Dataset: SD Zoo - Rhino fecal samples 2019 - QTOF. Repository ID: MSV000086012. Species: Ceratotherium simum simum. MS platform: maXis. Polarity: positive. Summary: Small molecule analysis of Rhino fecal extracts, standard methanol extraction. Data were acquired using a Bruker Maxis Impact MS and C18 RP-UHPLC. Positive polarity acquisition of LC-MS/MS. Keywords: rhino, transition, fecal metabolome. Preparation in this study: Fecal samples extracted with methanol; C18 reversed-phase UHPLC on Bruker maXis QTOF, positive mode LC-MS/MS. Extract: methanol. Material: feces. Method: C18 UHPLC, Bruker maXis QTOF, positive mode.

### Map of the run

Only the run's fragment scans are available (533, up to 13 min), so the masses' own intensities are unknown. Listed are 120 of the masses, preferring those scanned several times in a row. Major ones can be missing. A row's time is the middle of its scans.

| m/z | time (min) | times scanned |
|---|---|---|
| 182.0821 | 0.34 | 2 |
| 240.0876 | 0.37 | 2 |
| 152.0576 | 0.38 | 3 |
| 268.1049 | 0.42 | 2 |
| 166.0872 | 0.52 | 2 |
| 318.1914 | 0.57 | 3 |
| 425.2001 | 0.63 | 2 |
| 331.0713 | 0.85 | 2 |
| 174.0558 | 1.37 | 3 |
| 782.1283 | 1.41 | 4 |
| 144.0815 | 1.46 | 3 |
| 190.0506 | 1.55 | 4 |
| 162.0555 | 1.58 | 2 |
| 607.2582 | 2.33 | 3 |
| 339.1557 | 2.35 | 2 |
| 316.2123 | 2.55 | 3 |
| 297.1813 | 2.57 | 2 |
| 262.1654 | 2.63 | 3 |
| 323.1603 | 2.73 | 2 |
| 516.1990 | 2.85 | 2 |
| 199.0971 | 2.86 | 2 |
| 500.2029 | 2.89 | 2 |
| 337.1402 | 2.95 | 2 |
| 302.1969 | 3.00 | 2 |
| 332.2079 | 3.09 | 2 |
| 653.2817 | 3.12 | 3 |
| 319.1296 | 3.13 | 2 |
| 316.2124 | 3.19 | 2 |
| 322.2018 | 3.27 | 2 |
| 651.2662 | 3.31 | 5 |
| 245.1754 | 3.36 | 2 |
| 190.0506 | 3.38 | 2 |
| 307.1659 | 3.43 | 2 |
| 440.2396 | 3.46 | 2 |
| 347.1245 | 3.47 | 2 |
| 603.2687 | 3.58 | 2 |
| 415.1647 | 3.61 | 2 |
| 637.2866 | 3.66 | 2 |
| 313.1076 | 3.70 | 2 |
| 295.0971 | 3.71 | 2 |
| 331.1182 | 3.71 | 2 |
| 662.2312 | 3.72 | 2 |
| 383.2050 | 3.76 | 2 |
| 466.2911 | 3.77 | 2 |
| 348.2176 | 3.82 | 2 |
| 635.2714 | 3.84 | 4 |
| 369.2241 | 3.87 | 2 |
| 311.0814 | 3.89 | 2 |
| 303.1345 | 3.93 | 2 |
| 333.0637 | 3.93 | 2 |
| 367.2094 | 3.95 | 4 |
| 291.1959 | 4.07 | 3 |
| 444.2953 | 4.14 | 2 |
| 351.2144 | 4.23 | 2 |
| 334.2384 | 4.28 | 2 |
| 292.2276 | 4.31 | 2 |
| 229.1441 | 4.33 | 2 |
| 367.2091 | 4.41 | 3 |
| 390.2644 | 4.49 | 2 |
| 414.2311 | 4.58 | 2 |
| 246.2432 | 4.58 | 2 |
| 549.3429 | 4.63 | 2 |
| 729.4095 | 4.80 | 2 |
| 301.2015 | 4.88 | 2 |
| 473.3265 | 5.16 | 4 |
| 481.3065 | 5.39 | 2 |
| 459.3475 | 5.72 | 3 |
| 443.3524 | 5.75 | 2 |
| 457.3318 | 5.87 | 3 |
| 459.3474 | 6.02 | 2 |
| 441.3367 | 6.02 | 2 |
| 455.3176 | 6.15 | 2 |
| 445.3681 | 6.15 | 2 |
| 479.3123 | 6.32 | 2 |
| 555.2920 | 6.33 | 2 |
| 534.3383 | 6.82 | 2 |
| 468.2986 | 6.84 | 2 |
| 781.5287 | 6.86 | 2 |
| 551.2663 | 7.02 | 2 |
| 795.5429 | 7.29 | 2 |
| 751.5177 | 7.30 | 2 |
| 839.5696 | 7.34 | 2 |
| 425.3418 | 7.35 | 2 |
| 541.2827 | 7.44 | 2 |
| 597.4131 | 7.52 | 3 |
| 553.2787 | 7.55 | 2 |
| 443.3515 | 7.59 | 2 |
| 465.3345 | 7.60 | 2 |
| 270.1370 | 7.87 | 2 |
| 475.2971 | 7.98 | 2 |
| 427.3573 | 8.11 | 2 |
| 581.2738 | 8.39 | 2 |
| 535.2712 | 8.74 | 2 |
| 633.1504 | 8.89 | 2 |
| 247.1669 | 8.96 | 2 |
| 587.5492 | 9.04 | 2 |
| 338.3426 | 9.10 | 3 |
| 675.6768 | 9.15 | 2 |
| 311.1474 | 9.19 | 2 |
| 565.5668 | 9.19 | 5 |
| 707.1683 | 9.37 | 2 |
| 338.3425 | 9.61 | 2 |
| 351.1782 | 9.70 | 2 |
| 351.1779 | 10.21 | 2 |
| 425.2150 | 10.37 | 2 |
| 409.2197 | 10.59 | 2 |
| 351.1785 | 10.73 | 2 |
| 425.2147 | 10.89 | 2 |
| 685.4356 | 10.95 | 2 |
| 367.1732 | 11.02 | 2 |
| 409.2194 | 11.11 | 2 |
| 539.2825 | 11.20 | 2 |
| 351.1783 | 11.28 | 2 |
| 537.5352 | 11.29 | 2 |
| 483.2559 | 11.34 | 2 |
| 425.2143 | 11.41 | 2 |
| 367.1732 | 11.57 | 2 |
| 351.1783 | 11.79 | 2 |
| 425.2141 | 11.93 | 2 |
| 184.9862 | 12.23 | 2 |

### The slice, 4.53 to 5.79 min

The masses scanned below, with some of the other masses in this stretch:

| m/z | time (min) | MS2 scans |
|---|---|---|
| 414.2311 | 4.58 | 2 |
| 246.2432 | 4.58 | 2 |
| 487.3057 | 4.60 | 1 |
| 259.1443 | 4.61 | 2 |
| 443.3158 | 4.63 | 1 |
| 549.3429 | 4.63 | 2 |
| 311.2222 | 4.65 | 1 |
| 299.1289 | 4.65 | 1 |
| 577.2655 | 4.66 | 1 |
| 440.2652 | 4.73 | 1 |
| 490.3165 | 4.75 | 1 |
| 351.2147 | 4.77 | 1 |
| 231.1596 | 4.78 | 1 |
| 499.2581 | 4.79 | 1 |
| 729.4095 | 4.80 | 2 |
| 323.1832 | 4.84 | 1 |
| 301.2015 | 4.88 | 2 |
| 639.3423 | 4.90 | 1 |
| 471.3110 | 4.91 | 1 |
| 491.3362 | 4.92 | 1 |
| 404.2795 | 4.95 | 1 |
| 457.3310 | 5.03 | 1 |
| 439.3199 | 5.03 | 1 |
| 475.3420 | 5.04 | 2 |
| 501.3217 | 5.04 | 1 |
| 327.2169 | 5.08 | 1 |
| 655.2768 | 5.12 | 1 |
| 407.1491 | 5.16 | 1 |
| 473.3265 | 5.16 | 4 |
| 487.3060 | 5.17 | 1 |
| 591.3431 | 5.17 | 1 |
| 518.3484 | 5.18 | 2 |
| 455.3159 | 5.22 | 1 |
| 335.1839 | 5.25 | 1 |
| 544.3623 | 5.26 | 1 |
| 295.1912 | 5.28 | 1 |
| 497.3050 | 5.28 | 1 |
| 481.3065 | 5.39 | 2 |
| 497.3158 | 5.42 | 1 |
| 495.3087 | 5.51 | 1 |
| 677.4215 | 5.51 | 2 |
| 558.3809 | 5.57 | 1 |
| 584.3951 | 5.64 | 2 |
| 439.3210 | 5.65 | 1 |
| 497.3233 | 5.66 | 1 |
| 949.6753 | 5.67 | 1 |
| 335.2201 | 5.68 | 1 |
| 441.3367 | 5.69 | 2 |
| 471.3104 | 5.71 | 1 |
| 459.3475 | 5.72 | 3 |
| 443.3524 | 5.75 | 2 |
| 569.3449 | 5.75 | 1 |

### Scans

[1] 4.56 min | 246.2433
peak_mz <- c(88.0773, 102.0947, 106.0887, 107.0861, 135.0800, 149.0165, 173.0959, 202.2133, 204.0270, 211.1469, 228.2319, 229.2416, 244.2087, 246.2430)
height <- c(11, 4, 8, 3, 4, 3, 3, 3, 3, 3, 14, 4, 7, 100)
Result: The ion is C14H32NO2+. This scan alone may not settle the call.

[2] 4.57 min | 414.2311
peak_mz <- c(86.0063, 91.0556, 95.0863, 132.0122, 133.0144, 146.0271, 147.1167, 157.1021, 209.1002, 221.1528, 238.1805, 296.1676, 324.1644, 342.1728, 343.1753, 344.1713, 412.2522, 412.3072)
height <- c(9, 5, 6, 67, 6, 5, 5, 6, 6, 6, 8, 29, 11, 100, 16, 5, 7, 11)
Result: C21H36NO5S+; most likely C21H35NO5S as [M+H]+. No structure assigned. (p = 0.73).
Annotated peaks: m/z 86.0063 C3H4NS+; m/z 91.0556 C7H7+; m/z 95.0863 C7H11+; m/z 132.0122 C4H6NO2S+; m/z 146.0271 C5H8NO2S+; m/z 147.1167 C11H15+; m/z 157.1021 C12H13+; m/z 209.1002 C12H17OS+; m/z 221.1528 C14H21O2+; m/z 238.1805 C14H24NO2+; m/z 324.1644 C17H26NO3S+ (C4H10O2 lost); m/z 342.1728 C17H28NO4S+ (C4H8O lost); m/z 344.1713 C20H26NO2S+

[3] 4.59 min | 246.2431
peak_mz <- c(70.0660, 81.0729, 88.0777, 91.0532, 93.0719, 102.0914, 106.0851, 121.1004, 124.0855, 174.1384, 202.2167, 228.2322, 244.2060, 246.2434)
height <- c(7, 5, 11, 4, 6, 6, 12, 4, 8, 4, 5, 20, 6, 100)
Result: The ion is C14H32NO2+. (p = 1.00).
Chance of each structure: 2-[decyl(2-hydroxyethyl)amino]ethanol, CCCCCCCCCCN(CCO)CCO as [M+H]+: 0.45; Myristic acid, CCCCCCCCCCCCCC(=O)O as [M+NH4]+: 0.07; other: 0.48
Annotated peaks: m/z 70.0660 C4H8N+; m/z 88.0777 C4H10NO+; m/z 93.0719 C7H9+; m/z 102.0914 C5H12NO+; m/z 121.1004 C9H13+; m/z 202.2167 C12H28NO+ (C2H4O lost); m/z 228.2322 C14H30NO+ (H2O lost); m/z 246.2434 C14H32NO2+ precursor

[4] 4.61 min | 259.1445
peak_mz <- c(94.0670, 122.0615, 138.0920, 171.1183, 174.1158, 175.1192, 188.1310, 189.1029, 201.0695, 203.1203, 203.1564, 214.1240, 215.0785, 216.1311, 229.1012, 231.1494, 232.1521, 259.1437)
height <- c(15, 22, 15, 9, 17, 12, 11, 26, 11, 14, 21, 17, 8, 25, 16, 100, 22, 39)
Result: C15H19N2O2+; most likely C15H18N2O2 as [M+H]+. No structure assigned. This scan alone may not settle the call. (p = 0.72).
Chance of each structure for C15H18N2O2 [M+H]+: CCC1=C(C)C(=O)NC1=Cc1[nH]c(C=O)c(C)c1C: 0.10; other: 0.90
Annotated peaks: m/z 94.0670 C6H8N+; m/z 122.0615 C7H8NO+; m/z 138.0920 C8H12NO+; m/z 171.1183 C13H15+ (C2H4N2O2 lost); m/z 189.1029 C11H13N2O+ (C4H6O lost); m/z 203.1203 C12H15N2O+ (C3H4O lost); m/z 203.1564 C13H19N2+ (C2O2 lost); m/z 214.1240 C14H16NO+ (CH3NO lost); m/z 231.1494 C14H19N2O+ (CO lost); m/z 259.1437 C15H19N2O2+ precursor

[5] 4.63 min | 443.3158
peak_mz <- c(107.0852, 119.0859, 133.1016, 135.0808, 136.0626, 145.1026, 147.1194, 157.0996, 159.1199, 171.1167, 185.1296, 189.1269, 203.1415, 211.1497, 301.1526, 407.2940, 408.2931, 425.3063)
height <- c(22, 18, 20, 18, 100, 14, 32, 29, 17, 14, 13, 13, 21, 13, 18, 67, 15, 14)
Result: Ion formula probably C28H43O4+.

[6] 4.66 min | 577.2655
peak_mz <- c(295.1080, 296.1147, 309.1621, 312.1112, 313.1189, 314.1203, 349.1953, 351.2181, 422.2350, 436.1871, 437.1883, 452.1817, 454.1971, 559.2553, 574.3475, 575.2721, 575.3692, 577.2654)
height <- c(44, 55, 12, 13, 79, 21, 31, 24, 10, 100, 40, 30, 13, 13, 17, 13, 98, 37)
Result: Neutral losses: H2O to 559.2553.

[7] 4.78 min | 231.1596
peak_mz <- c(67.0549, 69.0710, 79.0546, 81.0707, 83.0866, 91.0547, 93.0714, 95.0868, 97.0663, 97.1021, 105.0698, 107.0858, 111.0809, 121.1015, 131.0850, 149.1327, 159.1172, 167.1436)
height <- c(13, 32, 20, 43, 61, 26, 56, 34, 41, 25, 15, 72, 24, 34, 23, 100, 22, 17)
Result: C12H22O4, [M+H]+: Dodecanedioic acid or an isomer (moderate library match). O=C(O)CCCCCCCCCCC(=O)O Shorthand FA 12:1;O2. Branching and double-bond position are not determined by this spectrum.
Annotated peaks: m/z 67.0549 C5H7+; m/z 69.0710 C5H9+; m/z 79.0546 C6H7+; m/z 81.0707 C6H9+; m/z 83.0866 C6H11+; m/z 91.0547 C7H7+; m/z 93.0714 C7H9+; m/z 95.0868 C7H11+; m/z 97.0663 C6H9O+; m/z 97.1021 C7H13+; m/z 107.0858 C8H11+; m/z 111.0809 C7H11O+; m/z 121.1015 C9H13+; m/z 131.0850 C10H11+; m/z 149.1327 C11H17+; m/z 159.1172 C12H15+; m/z 167.1436 C11H19O+ (CH2O2 + H2O lost)

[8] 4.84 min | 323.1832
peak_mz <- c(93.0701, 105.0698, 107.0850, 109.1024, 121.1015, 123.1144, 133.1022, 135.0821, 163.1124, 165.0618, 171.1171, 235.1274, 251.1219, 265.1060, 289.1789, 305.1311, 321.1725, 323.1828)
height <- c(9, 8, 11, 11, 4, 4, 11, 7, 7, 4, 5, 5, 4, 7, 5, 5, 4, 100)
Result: C16H28NaO5+; most likely C16H28O5 as [M+Na]+. No structure assigned. This ion alone may not settle the call. (p = 0.92).
Annotated peaks: m/z 93.0701 C7H9+; m/z 105.0698 C8H9+; m/z 109.1024 C8H13+; m/z 121.1015 C9H13+; m/z 133.1022 C10H13+; m/z 135.0821 C9H11O+; m/z 163.1124 C11H15O+; m/z 171.1171 C13H15+; m/z 265.1060 C12H18NaO5+ (C4H10 lost); m/z 323.1828 C16H28NaO5+ precursor

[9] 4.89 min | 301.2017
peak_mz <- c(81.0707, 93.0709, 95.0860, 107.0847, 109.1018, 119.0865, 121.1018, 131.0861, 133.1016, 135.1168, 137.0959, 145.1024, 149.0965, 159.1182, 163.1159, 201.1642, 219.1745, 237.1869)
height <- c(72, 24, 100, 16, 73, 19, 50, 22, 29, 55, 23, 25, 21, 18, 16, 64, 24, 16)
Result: Elutes with scan 8, and together they fit one molecule, C16H28O5, as [M+Na]+ there and [M+H]+ here. That would make the ion C16H29O5+.
Annotated peaks: m/z 81.0707 C6H9+; m/z 93.0709 C7H9+; m/z 95.0860 C7H11+; m/z 107.0847 C8H11+; m/z 109.1018 C8H13+; m/z 119.0865 C9H11+; m/z 121.1018 C9H13+; m/z 131.0861 C10H11+; m/z 133.1016 C10H13+; m/z 135.1168 C10H15+; m/z 137.0959 C9H13O+; m/z 145.1024 C11H13+; m/z 149.0965 C10H13O+; m/z 159.1182 C12H15+; m/z 201.1642 C15H21+; m/z 219.1745 C15H23O+; m/z 237.1869 C15H25O2+ (CH2O2 + H2O lost)

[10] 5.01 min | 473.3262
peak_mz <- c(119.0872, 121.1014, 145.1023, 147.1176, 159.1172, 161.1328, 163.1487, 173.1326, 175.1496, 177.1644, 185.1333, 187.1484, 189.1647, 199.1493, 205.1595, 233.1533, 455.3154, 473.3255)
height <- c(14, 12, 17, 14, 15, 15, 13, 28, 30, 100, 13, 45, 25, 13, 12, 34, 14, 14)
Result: The ion is C29H45O5+. (p = 0.95).
Annotated peaks: m/z 119.0872 C9H11+; m/z 121.1014 C9H13+; m/z 145.1023 C11H13+; m/z 147.1176 C11H15+; m/z 159.1172 C12H15+; m/z 161.1328 C12H17+; m/z 163.1487 C12H19+; m/z 173.1326 C13H17+; m/z 175.1496 C13H19+; m/z 177.1644 C13H21+; m/z 185.1333 C14H17+; m/z 187.1484 C14H19+; m/z 189.1647 C14H21+; m/z 199.1493 C15H19+; m/z 205.1595 C14H21O+; m/z 233.1533 C15H21O2+; m/z 455.3154 C29H43O4+ (H2O lost); m/z 473.3255 C29H45O5+ precursor

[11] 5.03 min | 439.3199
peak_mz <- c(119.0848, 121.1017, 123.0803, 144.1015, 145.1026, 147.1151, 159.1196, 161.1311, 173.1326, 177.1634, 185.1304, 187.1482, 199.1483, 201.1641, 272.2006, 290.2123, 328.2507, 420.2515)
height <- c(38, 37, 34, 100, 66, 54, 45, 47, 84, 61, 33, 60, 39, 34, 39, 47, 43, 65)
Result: Ion formula probably C29H43O3+. This ion alone may not settle the call.

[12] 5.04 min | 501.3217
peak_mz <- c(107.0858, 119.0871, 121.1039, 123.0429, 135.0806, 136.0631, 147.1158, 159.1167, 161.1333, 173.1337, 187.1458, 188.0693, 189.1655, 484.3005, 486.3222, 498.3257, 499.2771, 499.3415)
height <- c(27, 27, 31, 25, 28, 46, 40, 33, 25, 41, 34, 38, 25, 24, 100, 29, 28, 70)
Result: Ion formula probably C30H45O6+. This ion alone may not settle the call. (p = 0.62).
Annotated peaks: m/z 107.0858 C8H11+; m/z 119.0871 C9H11+; m/z 135.0806 C9H11O+; m/z 159.1167 C12H15+; m/z 161.1333 C12H17+; m/z 173.1337 C13H17+; m/z 189.1655 C14H21+

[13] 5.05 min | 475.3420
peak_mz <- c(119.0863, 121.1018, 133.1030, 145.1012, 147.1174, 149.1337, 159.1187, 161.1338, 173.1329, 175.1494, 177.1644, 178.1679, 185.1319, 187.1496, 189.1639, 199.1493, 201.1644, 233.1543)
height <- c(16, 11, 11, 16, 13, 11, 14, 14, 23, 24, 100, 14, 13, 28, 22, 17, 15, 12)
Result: C29H47O5+; most likely C29H46O5 as [M+H]+. No structure assigned. (p = 0.93).
Annotated peaks: m/z 119.0863 C9H11+; m/z 121.1018 C9H13+; m/z 133.1030 C10H13+; m/z 145.1012 C11H13+; m/z 147.1174 C11H15+; m/z 149.1337 C11H17+; m/z 159.1187 C12H15+; m/z 161.1338 C12H17+; m/z 173.1329 C13H17+; m/z 175.1494 C13H19+; m/z 177.1644 C13H21+; m/z 185.1319 C14H17+; m/z 187.1496 C14H19+; m/z 189.1639 C14H21+; m/z 199.1493 C15H19+; m/z 201.1644 C15H21+; m/z 233.1543 C15H21O2+

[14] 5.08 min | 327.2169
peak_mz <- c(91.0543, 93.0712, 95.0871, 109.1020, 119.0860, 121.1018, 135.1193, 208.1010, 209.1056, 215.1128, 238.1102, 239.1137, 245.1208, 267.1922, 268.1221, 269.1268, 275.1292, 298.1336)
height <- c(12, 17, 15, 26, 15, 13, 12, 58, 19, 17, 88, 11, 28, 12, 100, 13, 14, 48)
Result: Ion formula probably C18H31O5+. This ion alone may not settle the call. Much of the strong signal is not assigned to this ion.

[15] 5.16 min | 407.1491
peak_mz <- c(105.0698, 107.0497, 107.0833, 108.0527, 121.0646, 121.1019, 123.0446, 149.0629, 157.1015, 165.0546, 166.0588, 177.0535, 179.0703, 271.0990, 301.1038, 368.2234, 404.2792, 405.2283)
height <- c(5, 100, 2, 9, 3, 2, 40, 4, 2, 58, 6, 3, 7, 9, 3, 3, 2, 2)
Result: C24H23O6+; most likely C24H22O6 as [M+H]+. No structure assigned. (p = 0.77).
Annotated peaks: m/z 105.0698 C8H9+; m/z 107.0497 C7H7O+; m/z 123.0446 C7H7O2+; m/z 165.0546 C9H9O3+; m/z 179.0703 C10H11O3+; m/z 271.0990 C16H15O4+

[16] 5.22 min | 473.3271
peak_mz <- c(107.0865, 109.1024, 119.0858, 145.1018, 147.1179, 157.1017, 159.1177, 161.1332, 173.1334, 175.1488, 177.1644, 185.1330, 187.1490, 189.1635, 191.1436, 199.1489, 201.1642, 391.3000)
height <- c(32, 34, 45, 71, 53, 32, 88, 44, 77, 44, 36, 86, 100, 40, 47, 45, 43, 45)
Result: C29H45O5+; most likely C29H44O5 as [M+H]+. No structure assigned. (p = 0.83).
Annotated peaks: m/z 107.0865 C8H11+; m/z 109.1024 C8H13+; m/z 119.0858 C9H11+; m/z 145.1018 C11H13+; m/z 147.1179 C11H15+; m/z 157.1017 C12H13+; m/z 159.1177 C12H15+; m/z 161.1332 C12H17+; m/z 173.1334 C13H17+; m/z 175.1488 C13H19+; m/z 177.1644 C13H21+; m/z 185.1330 C14H17+; m/z 187.1490 C14H19+; m/z 189.1635 C14H21+; m/z 191.1436 C13H19O+; m/z 199.1489 C15H19+; m/z 201.1642 C15H21+; m/z 391.3000 C28H39O+

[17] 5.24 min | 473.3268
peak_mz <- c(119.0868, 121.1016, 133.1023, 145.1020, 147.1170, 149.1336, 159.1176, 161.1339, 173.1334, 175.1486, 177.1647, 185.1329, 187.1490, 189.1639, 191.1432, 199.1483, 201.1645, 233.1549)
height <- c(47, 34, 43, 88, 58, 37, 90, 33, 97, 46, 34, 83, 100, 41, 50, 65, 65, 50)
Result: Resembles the [M+H]+ spectrum of ilexgeninA (CC1CCC2(C(=O)O)CCC3(C)C(=CCC4C5(C)CCC(O)C(C)(C(=O)O)C5CCC43C)C2C1(C)O, m/z 503.3367); the precursor differs by -CH2O. That gives C29H44O5 ([M+H]+). The formula is firmer than the structure.
Annotated peaks: m/z 119.0868 C9H11+; m/z 121.1016 C9H13+; m/z 133.1023 C10H13+; m/z 145.1020 C11H13+; m/z 147.1170 C11H15+; m/z 149.1336 C11H17+; m/z 159.1176 C12H15+; m/z 161.1339 C12H17+; m/z 173.1334 C13H17+; m/z 175.1486 C13H19+; m/z 177.1647 C13H21+; m/z 185.1329 C14H17+; m/z 187.1490 C14H19+; m/z 189.1639 C14H21+; m/z 191.1432 C13H19O+; m/z 199.1483 C15H19+; m/z 201.1645 C15H21+

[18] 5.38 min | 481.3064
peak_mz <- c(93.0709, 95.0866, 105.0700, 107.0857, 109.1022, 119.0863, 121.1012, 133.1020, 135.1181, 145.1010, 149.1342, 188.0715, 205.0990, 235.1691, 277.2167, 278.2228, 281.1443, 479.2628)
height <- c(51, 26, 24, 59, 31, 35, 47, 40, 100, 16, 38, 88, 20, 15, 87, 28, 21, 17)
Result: Ion formula probably C29H41N2O4+. (p = 0.76).
Annotated peaks: m/z 93.0709 C7H9+; m/z 95.0866 C7H11+; m/z 105.0700 C8H9+; m/z 107.0857 C8H11+; m/z 109.1022 C8H13+; m/z 119.0863 C9H11+; m/z 121.1012 C9H13+; m/z 133.1020 C10H13+; m/z 135.1181 C10H15+; m/z 145.1010 C11H13+; m/z 149.1342 C11H17+; m/z 188.0715 C11H10NO2+; m/z 205.0990 C11H13N2O2+; m/z 235.1691 C15H23O2+; m/z 277.2167 C18H29O2+

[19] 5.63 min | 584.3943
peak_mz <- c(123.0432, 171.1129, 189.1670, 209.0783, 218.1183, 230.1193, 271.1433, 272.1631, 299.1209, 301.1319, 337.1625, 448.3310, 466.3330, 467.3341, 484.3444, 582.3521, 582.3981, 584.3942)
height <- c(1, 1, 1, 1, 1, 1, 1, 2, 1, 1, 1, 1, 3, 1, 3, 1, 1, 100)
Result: Not annotated.

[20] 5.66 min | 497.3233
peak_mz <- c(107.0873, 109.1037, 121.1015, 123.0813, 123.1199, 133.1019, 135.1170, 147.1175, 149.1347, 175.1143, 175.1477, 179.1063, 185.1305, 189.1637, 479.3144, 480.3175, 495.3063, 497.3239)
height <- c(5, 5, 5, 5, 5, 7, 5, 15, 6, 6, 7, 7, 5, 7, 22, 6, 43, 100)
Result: Neutral losses: H2O to 479.3144. Candidate ion formulas, none certain: C26H45N2O7+, score 0.57. If right, neutral C26H44N2O7, [M+H]+. Assuming C26H45N2O7+: peaks explained: 479.3144 C26H43N2O6+, 189.1637 C14H21+, 185.1305 C9H17N2O2+, 179.1063 C11H15O2+, 175.1477 C13H19+, 175.1143 C12H15O+, 149.1347 C11H17+, 147.1175 C11H15+, 135.1170 C10H15+, 133.1019 C10H13+, 123.0813 C8H11O+, 121.1015 C9H13+, 107.0873 C8H11+.

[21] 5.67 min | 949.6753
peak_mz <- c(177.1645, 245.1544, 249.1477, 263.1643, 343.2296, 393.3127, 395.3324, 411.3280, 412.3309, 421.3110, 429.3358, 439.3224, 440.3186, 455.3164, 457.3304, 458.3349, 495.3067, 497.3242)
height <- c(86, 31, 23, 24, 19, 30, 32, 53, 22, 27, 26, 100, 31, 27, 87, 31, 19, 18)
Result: Unknown.

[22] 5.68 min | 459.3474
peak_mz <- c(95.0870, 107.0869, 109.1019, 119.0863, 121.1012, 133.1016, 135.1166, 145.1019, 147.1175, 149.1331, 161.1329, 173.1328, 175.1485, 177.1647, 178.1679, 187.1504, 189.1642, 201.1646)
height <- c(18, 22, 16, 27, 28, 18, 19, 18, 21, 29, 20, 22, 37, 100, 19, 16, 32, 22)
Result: C29H47O4+; most likely C29H46O4 as [M+H]+. No structure assigned. (p = 0.92).
Annotated peaks: m/z 95.0870 C7H11+; m/z 107.0869 C8H11+; m/z 109.1019 C8H13+; m/z 119.0863 C9H11+; m/z 121.1012 C9H13+; m/z 133.1016 C10H13+; m/z 135.1166 C10H15+; m/z 145.1019 C11H13+; m/z 147.1175 C11H15+; m/z 149.1331 C11H17+; m/z 161.1329 C12H17+; m/z 173.1328 C13H17+; m/z 175.1485 C13H19+; m/z 177.1647 C13H21+; m/z 187.1504 C14H19+; m/z 189.1642 C14H21+; m/z 201.1646 C15H21+

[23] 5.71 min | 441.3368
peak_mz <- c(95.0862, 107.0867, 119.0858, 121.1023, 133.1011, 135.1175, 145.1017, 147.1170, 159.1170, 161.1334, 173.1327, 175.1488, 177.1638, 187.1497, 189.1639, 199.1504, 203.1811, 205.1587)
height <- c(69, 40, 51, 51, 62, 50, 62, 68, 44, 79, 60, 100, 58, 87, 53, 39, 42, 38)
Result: Comes out with scan 22, and together they fit one molecule, C29H46O4, as [M+H]+ there and [M+H-H2O]+ here. So this ion is probably C29H45O3+.
Annotated peaks: m/z 95.0862 C7H11+; m/z 107.0867 C8H11+; m/z 119.0858 C9H11+; m/z 121.1023 C9H13+; m/z 133.1011 C10H13+; m/z 135.1175 C10H15+; m/z 145.1017 C11H13+; m/z 147.1170 C11H15+; m/z 159.1170 C12H15+; m/z 161.1334 C12H17+; m/z 173.1327 C13H17+; m/z 175.1488 C13H19+; m/z 177.1638 C13H21+; m/z 187.1497 C14H19+; m/z 189.1639 C14H21+; m/z 199.1504 C15H19+; m/z 203.1811 C15H23+; m/z 205.1587 C14H21O+

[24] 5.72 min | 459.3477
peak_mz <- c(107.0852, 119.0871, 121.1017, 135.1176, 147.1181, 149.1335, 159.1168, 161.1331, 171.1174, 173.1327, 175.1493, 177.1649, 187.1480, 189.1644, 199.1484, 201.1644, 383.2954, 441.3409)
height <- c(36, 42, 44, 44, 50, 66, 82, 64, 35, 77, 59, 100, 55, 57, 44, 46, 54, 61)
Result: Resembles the [M+H]+ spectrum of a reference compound (CC1CCC2(C(=O)O)CCC3(C)C(=CCC4C5(C)C(O)C(O)C(O)C(C)(C)C5CCC43C)C2C1(C)O, m/z 505.3524); the precursor differs by -CH2O2. Ion C29H47O4+, neutral C29H46O4. The scaffold is a hypothesis.
Annotated peaks: m/z 107.0852 C8H11+; m/z 119.0871 C9H11+; m/z 121.1017 C9H13+; m/z 135.1176 C10H15+; m/z 147.1181 C11H15+; m/z 149.1335 C11H17+; m/z 159.1168 C12H15+; m/z 161.1331 C12H17+; m/z 171.1174 C13H15+; m/z 173.1327 C13H17+; m/z 175.1493 C13H19+; m/z 177.1649 C13H21+; m/z 187.1480 C14H19+; m/z 189.1644 C14H21+; m/z 199.1484 C15H19+; m/z 201.1644 C15H21+; m/z 441.3409 C29H45O3+ (H2O lost)

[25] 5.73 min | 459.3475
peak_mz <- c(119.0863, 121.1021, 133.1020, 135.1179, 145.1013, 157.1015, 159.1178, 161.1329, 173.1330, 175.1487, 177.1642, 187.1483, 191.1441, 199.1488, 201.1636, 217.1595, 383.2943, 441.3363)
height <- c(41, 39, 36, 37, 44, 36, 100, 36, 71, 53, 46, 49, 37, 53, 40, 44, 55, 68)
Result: The ion is C29H47O4+. (p = 1.00).
Annotated peaks: m/z 119.0863 C9H11+; m/z 121.1021 C9H13+; m/z 133.1020 C10H13+; m/z 135.1179 C10H15+; m/z 145.1013 C11H13+; m/z 157.1015 C12H13+; m/z 159.1178 C12H15+; m/z 161.1329 C12H17+; m/z 173.1330 C13H17+; m/z 175.1487 C13H19+; m/z 177.1642 C13H21+; m/z 187.1483 C14H19+; m/z 191.1441 C13H19O+; m/z 199.1488 C15H19+; m/z 201.1636 C15H21+; m/z 217.1595 C15H21O+; m/z 383.2943 C26H39O2+ (C3H8O2 lost); m/z 441.3363 C29H45O3+ (H2O lost)

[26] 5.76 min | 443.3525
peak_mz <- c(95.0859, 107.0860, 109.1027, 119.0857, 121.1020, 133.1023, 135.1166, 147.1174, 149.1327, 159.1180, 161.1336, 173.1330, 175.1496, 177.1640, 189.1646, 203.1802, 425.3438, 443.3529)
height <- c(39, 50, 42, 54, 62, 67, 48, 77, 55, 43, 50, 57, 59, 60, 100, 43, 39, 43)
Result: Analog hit: Soyaspongenol C | CC1(C)C=CC2(C)CCC3(C)C(=CCC4C5(C)CCC(O)C(C)(CO)C5CCC43C)C2C1 | [M+H]+ | delta +1.9793 | +O -CH2. Formula C29H46O3, [M+H]+. The formula is firmer than the structure.
Annotated peaks: m/z 95.0859 C7H11+; m/z 107.0860 C8H11+; m/z 109.1027 C8H13+; m/z 119.0857 C9H11+; m/z 121.1020 C9H13+; m/z 133.1023 C10H13+; m/z 135.1166 C10H15+; m/z 147.1174 C11H15+; m/z 149.1327 C11H17+; m/z 159.1180 C12H15+; m/z 161.1336 C12H17+; m/z 173.1330 C13H17+; m/z 175.1496 C13H19+; m/z 177.1640 C13H21+; m/z 189.1646 C14H21+; m/z 203.1802 C15H23+; m/z 425.3438 C29H45O2+ (H2O lost); m/z 443.3529 C29H47O3+ precursor

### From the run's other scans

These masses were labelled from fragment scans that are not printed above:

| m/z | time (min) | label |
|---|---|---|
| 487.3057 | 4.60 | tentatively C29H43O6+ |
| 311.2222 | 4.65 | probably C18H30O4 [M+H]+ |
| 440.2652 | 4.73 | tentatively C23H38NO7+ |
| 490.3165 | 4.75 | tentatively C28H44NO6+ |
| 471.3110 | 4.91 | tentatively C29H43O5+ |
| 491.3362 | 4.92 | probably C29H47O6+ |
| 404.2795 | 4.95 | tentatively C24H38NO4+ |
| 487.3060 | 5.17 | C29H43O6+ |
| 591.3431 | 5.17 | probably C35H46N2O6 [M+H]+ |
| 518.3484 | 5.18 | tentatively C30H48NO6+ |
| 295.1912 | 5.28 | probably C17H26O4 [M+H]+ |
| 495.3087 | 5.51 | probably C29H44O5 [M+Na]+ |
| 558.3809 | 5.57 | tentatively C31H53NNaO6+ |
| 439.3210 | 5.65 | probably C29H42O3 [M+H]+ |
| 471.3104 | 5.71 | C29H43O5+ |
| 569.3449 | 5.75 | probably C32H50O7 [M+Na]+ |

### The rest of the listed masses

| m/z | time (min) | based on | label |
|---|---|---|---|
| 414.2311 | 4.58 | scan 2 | probably C21H35NO5S [M+H]+ |
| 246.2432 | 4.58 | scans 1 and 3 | probably C14H32NO2+ |
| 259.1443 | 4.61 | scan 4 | probably C15H18N2O2 [M+H]+ |
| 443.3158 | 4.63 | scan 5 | tentatively C28H43O4+ |
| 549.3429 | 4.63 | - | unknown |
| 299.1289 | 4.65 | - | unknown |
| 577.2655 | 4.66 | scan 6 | unknown |
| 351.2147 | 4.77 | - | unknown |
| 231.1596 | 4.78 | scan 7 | tentatively Dodecanedioic acid or an isomer, C12H22O4 [M+H]+ |
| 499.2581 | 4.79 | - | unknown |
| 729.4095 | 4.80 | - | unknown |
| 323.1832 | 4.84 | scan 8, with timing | probably [M+Na]+ of the molecule that gives 301.2015 (C16H28O5) |
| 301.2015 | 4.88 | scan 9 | probably C16H28O5 [M+H]+ |
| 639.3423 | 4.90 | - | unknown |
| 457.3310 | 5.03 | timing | probably [M+H-H2O]+ of the molecule that gives 475.3420 (C29H46O5) |
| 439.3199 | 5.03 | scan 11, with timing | probably [M+H-2H2O]+ of the molecule that gives 475.3420 (C29H46O5) |
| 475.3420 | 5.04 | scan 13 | probably C29H46O5 [M+H]+ |
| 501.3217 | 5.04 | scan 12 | tentatively C30H45O6+ |
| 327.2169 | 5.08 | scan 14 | tentatively C18H31O5+ (the spectrum may be mixed) |
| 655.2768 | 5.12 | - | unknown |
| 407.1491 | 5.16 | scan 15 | probably C24H22O6 [M+H]+ |
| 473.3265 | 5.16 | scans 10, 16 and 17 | probably C29H44O5 [M+H]+ |
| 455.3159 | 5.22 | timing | probably [M+H-H2O]+ of the molecule that gives 473.3265 (C29H44O5) |
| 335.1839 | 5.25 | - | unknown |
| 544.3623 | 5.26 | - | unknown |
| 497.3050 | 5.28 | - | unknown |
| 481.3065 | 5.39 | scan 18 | tentatively C29H41N2O4+ |
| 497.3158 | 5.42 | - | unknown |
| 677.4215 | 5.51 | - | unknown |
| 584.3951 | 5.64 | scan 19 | unknown |
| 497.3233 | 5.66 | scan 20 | unknown |
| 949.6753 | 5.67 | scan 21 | unknown |
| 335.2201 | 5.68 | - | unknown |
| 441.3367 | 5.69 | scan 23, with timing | probably [M+H-H2O]+ of the molecule that gives 459.3475 (C29H46O4) |
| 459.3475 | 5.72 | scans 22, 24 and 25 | probably C29H46O4 [M+H]+ |
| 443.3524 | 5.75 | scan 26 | probably C29H46O3 [M+H]+ |

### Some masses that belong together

- At 4.88 min, 2 masses probably come from one molecule, C16H28O5: 301.2015 [M+H]+ and 323.1832 [M+Na]+.
- At 5.04 min, 3 masses probably come from one molecule, C29H46O5: 475.3420 [M+H]+, 457.3310 [M+H-H2O]+ and 439.3199 [M+H-2H2O]+.
- At 5.16 min, 2 masses probably come from one molecule, C29H44O5: 473.3265 [M+H]+ and 455.3159 [M+H-H2O]+.
- At 5.72 min, 2 masses probably come from one molecule, C29H46O4: 459.3475 [M+H]+ and 441.3367 [M+H-H2O]+.